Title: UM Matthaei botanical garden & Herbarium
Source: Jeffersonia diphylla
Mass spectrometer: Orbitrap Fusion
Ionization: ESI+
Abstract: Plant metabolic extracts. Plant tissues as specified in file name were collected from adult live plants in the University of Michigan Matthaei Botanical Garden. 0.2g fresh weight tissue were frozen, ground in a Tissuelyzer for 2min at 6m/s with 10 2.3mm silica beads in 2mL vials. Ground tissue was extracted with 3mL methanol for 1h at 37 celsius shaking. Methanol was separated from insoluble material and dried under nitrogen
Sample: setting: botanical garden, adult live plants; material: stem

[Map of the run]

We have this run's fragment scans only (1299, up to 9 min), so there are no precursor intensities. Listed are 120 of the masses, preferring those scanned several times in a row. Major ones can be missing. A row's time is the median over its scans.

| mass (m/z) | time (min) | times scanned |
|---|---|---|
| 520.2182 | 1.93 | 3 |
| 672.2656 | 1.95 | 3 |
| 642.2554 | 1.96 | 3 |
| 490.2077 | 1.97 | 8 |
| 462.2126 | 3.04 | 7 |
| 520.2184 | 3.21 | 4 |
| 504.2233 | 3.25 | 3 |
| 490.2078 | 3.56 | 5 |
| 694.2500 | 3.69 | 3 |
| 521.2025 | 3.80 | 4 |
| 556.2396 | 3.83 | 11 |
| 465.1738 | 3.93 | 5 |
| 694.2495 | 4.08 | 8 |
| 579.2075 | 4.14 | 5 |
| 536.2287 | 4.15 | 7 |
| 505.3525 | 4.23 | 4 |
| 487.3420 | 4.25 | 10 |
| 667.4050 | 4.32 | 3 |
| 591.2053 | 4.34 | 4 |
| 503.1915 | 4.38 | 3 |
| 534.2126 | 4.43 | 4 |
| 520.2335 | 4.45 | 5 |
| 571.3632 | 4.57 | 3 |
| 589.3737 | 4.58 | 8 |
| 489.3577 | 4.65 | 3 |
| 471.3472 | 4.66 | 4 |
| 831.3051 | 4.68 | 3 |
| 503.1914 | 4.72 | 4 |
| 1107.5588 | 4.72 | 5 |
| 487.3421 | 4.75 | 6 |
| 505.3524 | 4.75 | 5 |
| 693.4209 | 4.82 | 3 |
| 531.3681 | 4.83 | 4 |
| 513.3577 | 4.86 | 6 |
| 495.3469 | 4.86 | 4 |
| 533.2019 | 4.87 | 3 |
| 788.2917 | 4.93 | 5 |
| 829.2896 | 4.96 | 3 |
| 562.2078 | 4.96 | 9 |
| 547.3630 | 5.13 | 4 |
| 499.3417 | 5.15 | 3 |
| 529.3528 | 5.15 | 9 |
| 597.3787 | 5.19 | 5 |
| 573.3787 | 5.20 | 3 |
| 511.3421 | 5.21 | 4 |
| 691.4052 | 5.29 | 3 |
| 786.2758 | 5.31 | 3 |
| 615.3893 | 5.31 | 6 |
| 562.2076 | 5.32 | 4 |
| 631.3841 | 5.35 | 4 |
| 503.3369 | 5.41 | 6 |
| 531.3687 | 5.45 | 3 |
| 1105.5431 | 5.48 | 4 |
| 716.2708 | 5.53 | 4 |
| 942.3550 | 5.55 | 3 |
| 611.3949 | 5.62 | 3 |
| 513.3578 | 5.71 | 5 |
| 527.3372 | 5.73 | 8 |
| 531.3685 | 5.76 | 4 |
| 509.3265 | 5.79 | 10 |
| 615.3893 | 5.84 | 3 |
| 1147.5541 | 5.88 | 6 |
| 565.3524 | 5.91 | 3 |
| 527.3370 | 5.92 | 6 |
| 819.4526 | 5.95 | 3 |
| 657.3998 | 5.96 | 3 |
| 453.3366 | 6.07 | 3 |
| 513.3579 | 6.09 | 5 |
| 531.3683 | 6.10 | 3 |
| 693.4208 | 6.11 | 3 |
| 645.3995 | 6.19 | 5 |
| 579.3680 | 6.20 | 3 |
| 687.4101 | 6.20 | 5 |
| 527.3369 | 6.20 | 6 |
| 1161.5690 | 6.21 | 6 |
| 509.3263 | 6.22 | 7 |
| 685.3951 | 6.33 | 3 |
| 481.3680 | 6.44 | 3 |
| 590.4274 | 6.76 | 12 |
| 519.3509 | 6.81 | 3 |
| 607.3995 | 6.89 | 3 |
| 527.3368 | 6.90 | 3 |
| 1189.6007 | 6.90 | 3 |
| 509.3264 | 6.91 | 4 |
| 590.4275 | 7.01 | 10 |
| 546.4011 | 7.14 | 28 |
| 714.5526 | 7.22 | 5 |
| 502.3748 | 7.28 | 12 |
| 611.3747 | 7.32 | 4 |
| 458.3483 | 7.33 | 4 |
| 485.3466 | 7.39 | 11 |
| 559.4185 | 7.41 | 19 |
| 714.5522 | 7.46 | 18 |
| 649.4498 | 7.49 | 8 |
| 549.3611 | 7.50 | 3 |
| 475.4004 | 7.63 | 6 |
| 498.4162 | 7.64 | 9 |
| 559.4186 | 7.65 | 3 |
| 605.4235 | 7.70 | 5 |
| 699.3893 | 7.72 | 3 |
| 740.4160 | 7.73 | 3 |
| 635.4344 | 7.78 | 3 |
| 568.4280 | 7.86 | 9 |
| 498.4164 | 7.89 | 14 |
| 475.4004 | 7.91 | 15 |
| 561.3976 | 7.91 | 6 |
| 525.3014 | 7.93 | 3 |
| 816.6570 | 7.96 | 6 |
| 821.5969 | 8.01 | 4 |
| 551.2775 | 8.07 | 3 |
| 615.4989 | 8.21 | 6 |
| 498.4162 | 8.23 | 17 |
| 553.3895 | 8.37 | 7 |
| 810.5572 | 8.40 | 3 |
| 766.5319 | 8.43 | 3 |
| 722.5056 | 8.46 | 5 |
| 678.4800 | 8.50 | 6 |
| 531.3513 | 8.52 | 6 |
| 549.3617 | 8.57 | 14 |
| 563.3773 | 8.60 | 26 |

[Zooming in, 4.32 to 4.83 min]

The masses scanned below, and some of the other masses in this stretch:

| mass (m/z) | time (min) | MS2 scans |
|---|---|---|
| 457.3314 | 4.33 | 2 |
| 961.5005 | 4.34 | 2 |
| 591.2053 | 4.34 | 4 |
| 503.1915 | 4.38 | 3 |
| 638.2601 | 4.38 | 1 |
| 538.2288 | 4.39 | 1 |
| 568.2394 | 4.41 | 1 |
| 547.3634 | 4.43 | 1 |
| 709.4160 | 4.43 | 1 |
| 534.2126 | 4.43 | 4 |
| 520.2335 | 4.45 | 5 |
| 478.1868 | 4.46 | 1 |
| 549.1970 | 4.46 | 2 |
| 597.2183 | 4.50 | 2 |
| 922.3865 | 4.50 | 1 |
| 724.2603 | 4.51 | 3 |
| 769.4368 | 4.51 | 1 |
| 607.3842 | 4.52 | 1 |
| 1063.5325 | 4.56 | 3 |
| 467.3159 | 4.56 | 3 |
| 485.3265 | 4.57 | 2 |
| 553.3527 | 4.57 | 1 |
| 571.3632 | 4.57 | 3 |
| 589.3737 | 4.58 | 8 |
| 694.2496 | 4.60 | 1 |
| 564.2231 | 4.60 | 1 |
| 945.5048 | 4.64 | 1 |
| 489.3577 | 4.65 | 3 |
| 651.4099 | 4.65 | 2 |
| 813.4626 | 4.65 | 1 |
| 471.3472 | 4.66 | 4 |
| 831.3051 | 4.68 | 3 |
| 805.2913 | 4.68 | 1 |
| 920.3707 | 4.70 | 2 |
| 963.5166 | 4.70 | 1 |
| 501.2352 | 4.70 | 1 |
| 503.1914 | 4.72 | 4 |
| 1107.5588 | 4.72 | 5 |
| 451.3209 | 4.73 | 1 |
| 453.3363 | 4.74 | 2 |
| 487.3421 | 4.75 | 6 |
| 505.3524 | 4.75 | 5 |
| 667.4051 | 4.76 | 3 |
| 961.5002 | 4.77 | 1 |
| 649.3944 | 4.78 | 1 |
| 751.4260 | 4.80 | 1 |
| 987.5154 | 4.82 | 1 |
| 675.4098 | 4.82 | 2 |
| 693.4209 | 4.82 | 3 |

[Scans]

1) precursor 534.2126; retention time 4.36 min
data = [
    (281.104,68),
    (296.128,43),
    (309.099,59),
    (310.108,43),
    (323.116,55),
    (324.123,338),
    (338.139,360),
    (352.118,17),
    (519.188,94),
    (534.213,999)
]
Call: The ion is C30H32NO8+. Confidence 0.93.
Peak assignments:
- 281.104 = C17H15NO3+•
- 296.128 = C18H18NO3+
- 309.099 = C18H15NO4+•
- 310.108 = C18H16NO4+
- 323.116 = C19H17NO4+•
- 324.123 = C19H18NO4+
- 338.139 = C20H20NO4+
- 352.118 = C20H18NO5+
- 519.188 = C29H29NO8+•
- 534.213 = C30H32NO8+ (precursor)

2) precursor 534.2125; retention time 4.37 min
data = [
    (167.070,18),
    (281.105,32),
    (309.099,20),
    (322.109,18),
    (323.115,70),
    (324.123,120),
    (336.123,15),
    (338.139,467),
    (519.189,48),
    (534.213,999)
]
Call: The ion is C30H32NO8+. Confidence 0.93.
Peak assignments:
- 323.115 = C19H17NO4+•
- 324.123 = C19H18NO4+
- 338.139 = C20H20NO4+
- 519.189 = C29H29NO8+•
- 534.213 = C30H32NO8+ (precursor)

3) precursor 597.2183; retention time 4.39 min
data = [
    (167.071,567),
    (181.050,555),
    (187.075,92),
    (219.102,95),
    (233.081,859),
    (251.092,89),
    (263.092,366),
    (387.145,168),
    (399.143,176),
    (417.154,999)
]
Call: Tentatively COc1cc(C(=O)C2COC(c3cc(OC)c(OC4OC(CO)C(O)C(O)C4O)c(OC)c3)C2CO)cc(OC)c1O or a related isomer (C28H36O14, [M+H]+). Confidence 0.52.
Peak assignments:
- 167.071 = C9H11O3+
- 181.050 = C9H9O4+
- 187.075 = C12H11O2+
- 219.102 = C13H15O3+
- 233.081 = C13H13O4+
- 251.092 = C13H15O5+
- 263.092 = C14H15O5+
- 387.145 = C21H23O7+
- 399.143 = C22H23O7+
- 417.154 = C22H25O8+

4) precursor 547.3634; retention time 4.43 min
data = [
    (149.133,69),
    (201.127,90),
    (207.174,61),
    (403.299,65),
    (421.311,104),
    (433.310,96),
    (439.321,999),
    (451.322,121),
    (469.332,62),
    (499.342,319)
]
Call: Ion C32H51O7+, likely [M+H]+ of C32H50O7; structure open. Confidence 0.90.
Peak assignments:
- 201.127 = C14H17O+
- 207.174 = C14H23O+
- 403.299 = C29H39O+
- 421.311 = C29H41O2+
- 433.310 = C30H41O2+
- 439.321 = C29H43O3+
- 451.322 = C30H43O3+
- 469.332 = C30H45O4+ (C2H6O3 lost)
- 499.342 = C31H47O5+ (CH4O2 lost)

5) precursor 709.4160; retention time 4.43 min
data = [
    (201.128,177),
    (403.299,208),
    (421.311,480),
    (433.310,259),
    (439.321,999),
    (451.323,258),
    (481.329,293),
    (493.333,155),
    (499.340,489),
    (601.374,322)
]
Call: Ion C38H61O12+, likely [M+H]+ of C38H60O12; structure open. Confidence 0.75.
Peak assignments:
- 201.128 = C14H17O+
- 421.311 = C29H41O2+
- 439.321 = C29H43O3+
- 451.323 = C30H43O3+
- 499.340 = C31H47O5+
- 601.374 = C35H53O8+

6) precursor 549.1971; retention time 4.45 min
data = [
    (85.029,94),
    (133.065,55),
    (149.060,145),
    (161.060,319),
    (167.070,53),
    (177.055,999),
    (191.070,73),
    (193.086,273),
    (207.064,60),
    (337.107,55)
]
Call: The ion is C27H33O12+. Confidence 1.00.
Peak assignments:
- 85.029 = C4H5O2+
- 133.065 = C9H9O+
- 149.060 = C9H9O2+
- 161.060 = C10H9O2+
- 167.070 = C9H11O3+
- 177.055 = C10H9O3+
- 191.070 = C11H11O3+
- 193.086 = C11H13O3+
- 207.064 = C11H11O4+
- 337.107 = C20H17O5+

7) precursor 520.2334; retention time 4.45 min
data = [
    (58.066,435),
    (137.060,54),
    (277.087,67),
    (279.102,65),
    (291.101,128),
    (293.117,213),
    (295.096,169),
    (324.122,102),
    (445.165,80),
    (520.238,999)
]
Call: Ranked ion formulas (unconfirmed): C30H34NO7+ 0.78. The first would be C30H33NO7 as [M+H]+. Assuming C30H34NO7+: fragment formulas: 445.165 C27H25O6+, 324.122 C19H18NO4+, 295.096 C18H15O4+, 293.117 C19H17O3+, 291.101 C19H15O3+, 279.102 C18H15O3+, 277.087 C18H13O3+, 137.060 C8H9O2+, 58.066 C3H8N+.

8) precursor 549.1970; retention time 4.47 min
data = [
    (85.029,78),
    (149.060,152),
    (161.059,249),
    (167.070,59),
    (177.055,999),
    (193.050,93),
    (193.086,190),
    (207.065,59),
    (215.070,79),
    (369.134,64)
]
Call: The ion is C27H33O12+. Confidence 1.00.
Peak assignments:
- 85.029 = C4H5O2+
- 149.060 = C9H9O2+
- 161.059 = C10H9O2+
- 167.070 = C9H11O3+
- 177.055 = C10H9O3+
- 193.050 = C10H9O4+
- 193.086 = C11H13O3+
- 207.065 = C11H11O4+
- 215.070 = C13H11O3+
- 369.134 = C21H21O6+

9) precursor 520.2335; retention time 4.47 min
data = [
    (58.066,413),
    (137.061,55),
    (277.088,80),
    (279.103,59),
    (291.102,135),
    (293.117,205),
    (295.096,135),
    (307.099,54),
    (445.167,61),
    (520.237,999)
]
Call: Low-mass fragments fit 137.061 C8H9O2+, 58.066 C3H8N+.

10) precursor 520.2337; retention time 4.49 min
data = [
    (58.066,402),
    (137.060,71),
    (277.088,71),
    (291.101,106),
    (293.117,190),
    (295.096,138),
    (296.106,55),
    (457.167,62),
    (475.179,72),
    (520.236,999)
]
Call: Low-mass fragments fit 137.060 C8H9O2+, 58.066 C3H8N+.

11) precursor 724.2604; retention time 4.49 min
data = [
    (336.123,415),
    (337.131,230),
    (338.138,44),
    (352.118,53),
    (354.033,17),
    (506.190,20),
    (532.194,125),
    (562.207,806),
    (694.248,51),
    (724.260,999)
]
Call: Ranked ion formulas (unconfirmed): C38H46NO9S2+ 0.41; C37H42NO14+ 0.38. Losses from the precursor: C6H10O5 to 562.207.

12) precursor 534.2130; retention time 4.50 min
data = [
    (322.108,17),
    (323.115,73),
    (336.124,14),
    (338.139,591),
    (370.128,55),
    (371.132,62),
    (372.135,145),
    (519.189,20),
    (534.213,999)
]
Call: Tentative composition C30H32NO8+. Confidence 0.63.
Peak assignments:
- 323.115 = C19H17NO4+•
- 338.139 = C20H20NO4+
- 370.128 = C20H20NO6+
- 371.132 = C27H17NO+•
- 372.135 = C24H20O4+•
- 534.213 = C30H32NO8+ (precursor)

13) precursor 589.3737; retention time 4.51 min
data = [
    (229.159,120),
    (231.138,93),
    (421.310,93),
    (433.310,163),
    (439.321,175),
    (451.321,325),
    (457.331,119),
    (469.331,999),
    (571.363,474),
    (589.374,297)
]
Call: Ion C34H53O8+, likely [M+H]+ of C34H52O8; structure open. Confidence 0.86.
Peak assignments:
- 229.159 = C16H21O+
- 231.138 = C15H19O2+
- 421.310 = C29H41O2+
- 439.321 = C29H43O3+
- 451.321 = C30H43O3+
- 457.331 = C29H45O4+
- 469.331 = C30H45O4+
- 571.363 = C34H51O7+ (H2O lost)
- 589.374 = C34H53O8+ (precursor)

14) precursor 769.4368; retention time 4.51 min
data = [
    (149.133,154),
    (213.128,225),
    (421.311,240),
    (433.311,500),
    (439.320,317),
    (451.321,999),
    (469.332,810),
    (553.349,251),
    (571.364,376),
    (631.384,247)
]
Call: The ion is C40H65O14+. Confidence 1.00.
Peak assignments:
- 213.128 = C15H17O+
- 421.311 = C29H41O2+
- 439.320 = C29H43O3+
- 451.321 = C30H43O3+
- 469.332 = C30H45O4+
- 571.364 = C34H51O7+
- 631.384 = C36H55O9+

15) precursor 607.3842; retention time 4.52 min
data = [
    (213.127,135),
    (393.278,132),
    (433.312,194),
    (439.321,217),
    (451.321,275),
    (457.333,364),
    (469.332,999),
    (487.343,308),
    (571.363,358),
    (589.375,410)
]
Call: Ion C34H55O9+, likely [M+H]+ of C34H54O9; structure open. Confidence 0.97.
Peak assignments:
- 213.127 = C15H17O+
- 439.321 = C29H43O3+
- 457.333 = C29H45O4+
- 469.332 = C30H45O4+
- 487.343 = C30H47O5+
- 571.363 = C34H51O7+ (2 H2O lost)
- 589.375 = C34H53O8+ (H2O lost)

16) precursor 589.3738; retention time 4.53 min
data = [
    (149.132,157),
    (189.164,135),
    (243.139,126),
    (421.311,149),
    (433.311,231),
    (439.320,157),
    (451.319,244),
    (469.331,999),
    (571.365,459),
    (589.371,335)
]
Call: Elutes with scan 15, and the two masses fit one molecule, C34H54O9, as [M+H]+ there and [M+H-H2O]+ here. The ion is then C34H53O8+.
Peak assignments:
- 243.139 = C16H19O2+
- 421.311 = C29H41O2+
- 439.320 = C29H43O3+
- 451.319 = C30H43O3+
- 469.331 = C30H45O4+
- 571.365 = C34H51O7+ (H2O lost)
- 589.371 = C34H53O8+ (precursor)

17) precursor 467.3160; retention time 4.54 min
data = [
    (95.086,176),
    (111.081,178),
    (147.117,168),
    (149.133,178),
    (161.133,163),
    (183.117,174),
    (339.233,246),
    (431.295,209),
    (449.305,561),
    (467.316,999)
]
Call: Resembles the [M+H-H2O]+ spectrum of Asiatic Acid (CC1CCC2(C(=O)O)CCC3(C)C(=CCC4C5(C)CC(O)C(O)C(C)(CO)C5CCC43C)C2C1C, m/z 471.3469); the precursor differs by -H4. Ion formula C30H43O4+. Treat the relationship as a lead only.
Peak assignments:
- 95.086 = C7H11+
- 147.117 = C11H15+
- 161.133 = C12H17+
- 183.117 = C14H15+
- 431.295 = C30H39O2+ (2 H2O lost)
- 449.305 = C30H41O3+ (H2O lost)
- 467.316 = C30H43O4+ (precursor)

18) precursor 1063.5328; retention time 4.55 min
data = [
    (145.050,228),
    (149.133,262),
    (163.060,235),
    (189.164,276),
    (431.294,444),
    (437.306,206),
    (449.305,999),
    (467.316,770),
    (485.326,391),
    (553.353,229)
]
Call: Ion C51H83O23+, likely [M+H]+ of C51H82O23; structure open. Confidence 0.70.
Peak assignments:
- 145.050 = C6H9O4+
- 163.060 = C6H11O5+
- 431.294 = C30H39O2+
- 437.306 = C29H41O3+
- 449.305 = C30H41O3+
- 467.316 = C30H43O4+
- 485.326 = C30H45O5+

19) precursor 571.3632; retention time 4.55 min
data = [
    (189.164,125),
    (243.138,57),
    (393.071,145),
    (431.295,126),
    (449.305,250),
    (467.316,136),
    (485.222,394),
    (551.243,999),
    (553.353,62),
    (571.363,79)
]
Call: The ion is C34H51O7+. Some main peaks are unassigned, so the spectrum may be mixed.

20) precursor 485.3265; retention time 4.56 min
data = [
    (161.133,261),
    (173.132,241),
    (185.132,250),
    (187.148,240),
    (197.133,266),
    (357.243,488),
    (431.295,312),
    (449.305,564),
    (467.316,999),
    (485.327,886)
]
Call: The ion is C30H45O5+. Confidence 1.00.
Peak assignments:
- 161.133 = C12H17+
- 185.132 = C14H17+
- 187.148 = C14H19+
- 197.133 = C15H17+
- 357.243 = C23H33O3+
- 431.295 = C30H39O2+ (3 H2O lost)
- 449.305 = C30H41O3+ (2 H2O lost)
- 467.316 = C30H43O4+ (H2O lost)
- 485.327 = C30H45O5+ (precursor)

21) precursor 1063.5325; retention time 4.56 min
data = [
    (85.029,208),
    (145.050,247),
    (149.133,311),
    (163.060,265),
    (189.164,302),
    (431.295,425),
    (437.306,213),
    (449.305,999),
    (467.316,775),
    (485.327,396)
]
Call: Ion C51H83O23+, likely [M+H]+ of C51H82O23; structure open. Confidence 0.70.
Peak assignments:
- 85.029 = C4H5O2+
- 145.050 = C6H9O4+
- 163.060 = C6H11O5+
- 431.295 = C30H39O2+
- 437.306 = C29H41O3+
- 449.305 = C30H41O3+
- 467.316 = C30H43O4+
- 485.327 = C30H45O5+

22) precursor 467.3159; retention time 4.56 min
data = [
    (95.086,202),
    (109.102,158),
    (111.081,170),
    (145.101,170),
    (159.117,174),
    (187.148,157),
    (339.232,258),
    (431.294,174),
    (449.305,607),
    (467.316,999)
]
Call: The ion is C30H43O4+. Confidence 1.00.
Peak assignments:
- 95.086 = C7H11+
- 109.102 = C8H13+
- 111.081 = C7H11O+
- 145.101 = C11H13+
- 187.148 = C14H19+
- 339.232 = C23H31O2+
- 431.294 = C30H39O2+ (2 H2O lost)
- 449.305 = C30H41O3+ (H2O lost)
- 467.316 = C30H43O4+ (precursor)

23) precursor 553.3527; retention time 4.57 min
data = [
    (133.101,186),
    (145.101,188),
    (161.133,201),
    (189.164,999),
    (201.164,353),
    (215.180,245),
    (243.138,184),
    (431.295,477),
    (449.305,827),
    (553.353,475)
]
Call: The ion is C34H49O6+. Confidence 0.91.
Peak assignments:
- 133.101 = C10H13+
- 145.101 = C11H13+
- 161.133 = C12H17+
- 201.164 = C15H21+
- 215.180 = C16H23+
- 243.138 = C16H19O2+
- 431.295 = C30H39O2+
- 449.305 = C30H41O3+
- 553.353 = C34H49O6+ (precursor)

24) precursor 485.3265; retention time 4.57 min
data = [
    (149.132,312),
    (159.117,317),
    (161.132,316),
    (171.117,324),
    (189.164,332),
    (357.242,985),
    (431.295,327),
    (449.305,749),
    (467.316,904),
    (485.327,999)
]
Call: The ion is C30H45O5+. Confidence 0.99.
Peak assignments:
- 161.132 = C12H17+
- 171.117 = C13H15+
- 357.242 = C23H33O3+
- 431.295 = C30H39O2+ (3 H2O lost)
- 449.305 = C30H41O3+ (2 H2O lost)
- 467.316 = C30H43O4+ (H2O lost)
- 485.327 = C30H45O5+ (precursor)

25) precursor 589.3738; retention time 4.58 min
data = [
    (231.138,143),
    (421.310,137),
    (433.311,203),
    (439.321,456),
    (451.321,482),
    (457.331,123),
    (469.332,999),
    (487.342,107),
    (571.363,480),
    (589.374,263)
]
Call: Elutes with scan 15, and the two masses fit one molecule, C34H54O9, as [M+H]+ there and [M+H-H2O]+ here. That would make the ion C34H53O8+.
Peak assignments:
- 231.138 = C15H19O2+
- 421.310 = C29H41O2+
- 439.321 = C29H43O3+
- 451.321 = C30H43O3+
- 457.331 = C29H45O4+
- 469.332 = C30H45O4+
- 487.342 = C30H47O5+
- 571.363 = C34H51O7+ (H2O lost)
- 589.374 = C34H53O8+ (precursor)

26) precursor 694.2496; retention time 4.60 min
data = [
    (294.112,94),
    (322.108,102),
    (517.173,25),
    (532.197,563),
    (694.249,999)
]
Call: Tentative composition C34H41NNaO13+. This ion alone may not settle the call. Confidence 0.78.
Peak assignments:
- 294.112 = C18H16NO3+
- 322.108 = C19H16NO4+
- 517.173 = C26H29O11+
- 694.249 = C34H41NNaO13+ (precursor)

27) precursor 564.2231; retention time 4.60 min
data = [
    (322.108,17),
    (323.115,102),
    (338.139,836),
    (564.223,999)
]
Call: Ranked ion formulas (unconfirmed): C31H34NO9+ 0.59. The first would be C31H33NO9 as [M+H]+.

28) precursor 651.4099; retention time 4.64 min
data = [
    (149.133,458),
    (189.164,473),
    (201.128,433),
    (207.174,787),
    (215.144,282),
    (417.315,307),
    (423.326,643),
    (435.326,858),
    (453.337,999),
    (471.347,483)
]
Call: Ion C36H59O10+, likely [M+H]+ of C36H58O10; structure open. Confidence 0.94.
Peak assignments:
- 201.128 = C14H17O+
- 207.174 = C14H23O+
- 215.144 = C15H19O+
- 423.326 = C29H43O2+
- 453.337 = C30H45O3+
- 471.347 = C30H47O4+

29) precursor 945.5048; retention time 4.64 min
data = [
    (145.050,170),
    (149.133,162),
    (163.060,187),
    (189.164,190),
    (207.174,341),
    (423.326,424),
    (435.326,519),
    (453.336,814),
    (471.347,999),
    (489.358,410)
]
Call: Ion C47H77O19+, likely [M+H]+ of C47H76O19; structure open. Confidence 0.99.
Peak assignments:
- 145.050 = C6H9O4+
- 163.060 = C6H11O5+
- 207.174 = C14H23O+
- 423.326 = C29H43O2+
- 435.326 = C30H43O2+
- 453.336 = C30H45O3+
- 471.347 = C30H47O4+
- 489.358 = C30H49O5+

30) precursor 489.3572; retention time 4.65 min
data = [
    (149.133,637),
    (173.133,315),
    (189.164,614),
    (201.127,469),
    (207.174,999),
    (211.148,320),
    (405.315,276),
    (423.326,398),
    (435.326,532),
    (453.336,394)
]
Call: The ion is C30H49O5+. Confidence 1.00.
Peak assignments:
- 201.127 = C14H17O+
- 207.174 = C14H23O+
- 211.148 = C16H19+
- 405.315 = C29H41O+
- 423.326 = C29H43O2+
- 435.326 = C30H43O2+ (3 H2O lost)
- 453.336 = C30H45O3+ (2 H2O lost)

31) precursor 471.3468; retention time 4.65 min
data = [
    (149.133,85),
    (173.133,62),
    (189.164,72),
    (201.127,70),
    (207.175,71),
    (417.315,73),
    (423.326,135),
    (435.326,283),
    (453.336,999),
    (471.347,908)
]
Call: The ion is C30H47O4+. Confidence 1.00.
Peak assignments:
- 201.127 = C14H17O+
- 207.175 = C14H23O+
- 417.315 = C30H41O+ (3 H2O lost)
- 423.326 = C29H43O2+ (CH4O2 lost)
- 435.326 = C30H43O2+ (2 H2O lost)
- 453.336 = C30H45O3+ (H2O lost)
- 471.347 = C30H47O4+ (precursor)

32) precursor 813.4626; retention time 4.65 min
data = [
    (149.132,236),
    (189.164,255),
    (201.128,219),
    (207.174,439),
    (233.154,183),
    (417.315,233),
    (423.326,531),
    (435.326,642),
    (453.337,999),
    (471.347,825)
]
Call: Ion C42H69O15+, likely [M+H]+ of C42H68O15; structure open. Confidence 0.95. Likely class: Prenol lipids.
Peak assignments:
- 201.128 = C14H17O+
- 207.174 = C14H23O+
- 233.154 = C15H21O2+
- 417.315 = C30H41O+
- 423.326 = C29H43O2+
- 435.326 = C30H43O2+
- 453.337 = C30H45O3+
- 471.347 = C30H47O4+

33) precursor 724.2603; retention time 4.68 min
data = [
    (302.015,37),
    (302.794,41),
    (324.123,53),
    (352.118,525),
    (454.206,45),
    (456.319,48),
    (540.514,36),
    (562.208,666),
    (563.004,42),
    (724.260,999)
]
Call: Tentative composition C37H42NO14+. This ion alone may not settle the call. Confidence 0.62.
Peak assignments:
- 302.015 = C10H8NO10+
- 324.123 = C19H18NO4+
- 352.118 = C20H18NO5+
- 454.206 = C22H32NO9+
- 562.208 = C31H32NO9+
- 724.260 = C37H42NO14+ (precursor)

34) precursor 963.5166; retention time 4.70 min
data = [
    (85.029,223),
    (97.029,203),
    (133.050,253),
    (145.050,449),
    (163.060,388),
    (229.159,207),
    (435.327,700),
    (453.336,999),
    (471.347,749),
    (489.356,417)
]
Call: Tentatively CC1(C)CC2C3=CCC4C5(C)CCC(OC6OC(COC7OCC(O)C(O)C7O)C(O)C(O)C6OC6OC(CO)C(O)C(O)C6O)C(C)(C)C5CCC4(C)C3(C)C(O)C(O)C2(CO)C(O)C1O or a related isomer (C47H78O20, [M+H]+). Confidence 0.51. Likely class: Prenol lipids.
Peak assignments:
- 85.029 = C4H5O2+
- 97.029 = C5H5O2+
- 133.050 = C5H9O4+
- 145.050 = C6H9O4+
- 163.060 = C6H11O5+
- 229.159 = C16H21O+
- 435.327 = C30H43O2+
- 453.336 = C30H45O3+
- 471.347 = C30H47O4+
- 489.356 = C30H49O5+

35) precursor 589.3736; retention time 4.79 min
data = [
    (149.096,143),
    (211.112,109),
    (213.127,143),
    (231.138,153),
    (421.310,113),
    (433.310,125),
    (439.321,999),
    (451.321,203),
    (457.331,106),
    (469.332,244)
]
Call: This mass peaks at the same time as that of scan 15, and together they fit one molecule, C34H54O9, as [M+H]+ there and [M+H-H2O]+ here. So this ion is probably C34H53O8+.
Peak assignments:
- 149.096 = C10H13O+
- 211.112 = C15H15O+
- 213.127 = C15H17O+
- 231.138 = C15H19O2+
- 421.310 = C29H41O2+
- 439.321 = C29H43O3+
- 451.321 = C30H43O3+
- 457.331 = C29H45O4+
- 469.332 = C30H45O4+

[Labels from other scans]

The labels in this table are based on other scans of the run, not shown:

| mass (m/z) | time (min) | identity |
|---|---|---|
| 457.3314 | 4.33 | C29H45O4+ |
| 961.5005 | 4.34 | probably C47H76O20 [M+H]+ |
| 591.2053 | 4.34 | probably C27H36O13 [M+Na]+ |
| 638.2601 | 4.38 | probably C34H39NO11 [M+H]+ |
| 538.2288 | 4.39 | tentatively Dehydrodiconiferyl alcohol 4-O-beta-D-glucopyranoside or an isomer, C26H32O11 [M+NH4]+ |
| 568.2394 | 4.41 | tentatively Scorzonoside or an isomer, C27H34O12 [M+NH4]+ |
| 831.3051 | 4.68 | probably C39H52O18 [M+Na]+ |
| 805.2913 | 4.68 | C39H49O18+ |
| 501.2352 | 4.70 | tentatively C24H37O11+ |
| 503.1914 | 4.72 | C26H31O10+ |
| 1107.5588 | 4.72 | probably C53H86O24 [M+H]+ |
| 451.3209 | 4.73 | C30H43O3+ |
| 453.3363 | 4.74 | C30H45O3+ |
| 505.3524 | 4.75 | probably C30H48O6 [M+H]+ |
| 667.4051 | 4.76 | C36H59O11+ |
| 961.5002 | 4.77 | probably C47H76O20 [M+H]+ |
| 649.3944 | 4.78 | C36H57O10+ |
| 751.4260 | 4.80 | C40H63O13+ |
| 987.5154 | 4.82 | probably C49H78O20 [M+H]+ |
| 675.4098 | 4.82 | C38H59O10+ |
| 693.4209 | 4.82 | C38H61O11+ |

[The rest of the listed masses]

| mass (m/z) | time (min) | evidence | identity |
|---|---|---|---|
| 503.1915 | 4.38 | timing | probably [M+H-H2O]+ of the molecule that gives 538.2288 (C26H32O11) |
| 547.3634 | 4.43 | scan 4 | probably C32H50O7 [M+H]+ |
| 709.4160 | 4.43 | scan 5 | probably C38H60O12 [M+H]+ |
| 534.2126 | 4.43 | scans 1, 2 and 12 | C30H32NO8+ |
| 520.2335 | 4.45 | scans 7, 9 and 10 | no label |
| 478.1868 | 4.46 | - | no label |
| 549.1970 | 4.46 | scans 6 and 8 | C27H33O12+ |
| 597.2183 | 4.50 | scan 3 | tentatively COc1cc(C(=O)C2COC(c3cc(OC)c(OC4OC(CO)C(O)C(O)C4O)c(OC)c3)C2CO)cc(OC)c1O or an isomer, C28H36O14 [M+H]+ |
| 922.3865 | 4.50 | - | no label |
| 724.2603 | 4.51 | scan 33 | tentatively C37H42NO14+ |
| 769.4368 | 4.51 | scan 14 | C40H65O14+ |
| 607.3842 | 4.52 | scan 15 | probably C34H54O9 [M+H]+ |
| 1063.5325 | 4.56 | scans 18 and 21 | probably C51H82O23 [M+H]+ |
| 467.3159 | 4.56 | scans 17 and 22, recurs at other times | C30H43O4+ (perhaps background, or a peak's tail) |
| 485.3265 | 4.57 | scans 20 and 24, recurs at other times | C30H45O5+ (perhaps background, or a peak's tail) |
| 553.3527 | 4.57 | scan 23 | C34H49O6+ |
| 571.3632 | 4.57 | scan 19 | probably C34H51O7+ (the spectrum may be mixed) |
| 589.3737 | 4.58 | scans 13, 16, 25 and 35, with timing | probably [M+H-H2O]+ of the molecule that gives 607.3842 (C34H54O9) |
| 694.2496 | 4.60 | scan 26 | tentatively C34H41NNaO13+ |
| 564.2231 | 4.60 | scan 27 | no label |
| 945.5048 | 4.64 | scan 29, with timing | probably [M+H-H2O]+ of the molecule that gives 963.5166 (C47H78O20) |
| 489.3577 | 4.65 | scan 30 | C30H49O5+ |
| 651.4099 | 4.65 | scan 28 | probably C36H58O10 [M+H]+ |
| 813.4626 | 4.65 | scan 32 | probably C42H68O15 [M+H]+ |
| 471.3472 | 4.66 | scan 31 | C30H47O4+ |
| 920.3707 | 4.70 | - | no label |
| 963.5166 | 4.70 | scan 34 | tentatively CC1(C)CC2C3=CCC4C5(C)CCC(OC6OC(COC7OCC(O)C(O)C7O)C(O)C(O)C6OC6OC(CO)C(O)C(O)C6O)C(C)(C)C5CCC4(C)C3(C)C(O)C(O)C2(CO)C(O)C1O or an isomer, C47H78O20 [M+H]+ |
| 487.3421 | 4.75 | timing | probably [M+H-H2O]+ of the molecule that gives 505.3524 (C30H48O6) |

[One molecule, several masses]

- At 4.39 min, 2 masses probably come from one molecule, tentatively Dehydrodiconiferyl alcohol 4-O-beta-D-glucopyranoside or an isomer (C26H32O11): 538.2288 [M+NH4]+ and 503.1915 [M+H-H2O]+.
- At 4.52 min, 2 masses probably come from one molecule, C34H54O9: 607.3842 [M+H]+ and 589.3737 [M+H-H2O]+.
- At 4.70 min, 2 masses probably come from one molecule, tentatively CC1(C)CC2C3=CCC4C5(C)CCC(OC6OC(COC7OCC(O)C(O)C7O)C(O)C(O)C6OC6OC(CO)C(O)C(O)C6O)C(C)(C)C5CCC4(C)C3(C)C(O)C(O)C2(CO)C(O)C1O or an isomer (C47H78O20): 963.5166 [M+H]+ and 945.5048 [M+H-H2O]+.
- At 4.75 min, 2 masses probably come from one molecule, C30H48O6: 505.3524 [M+H]+ and 487.3421 [M+H-H2O]+.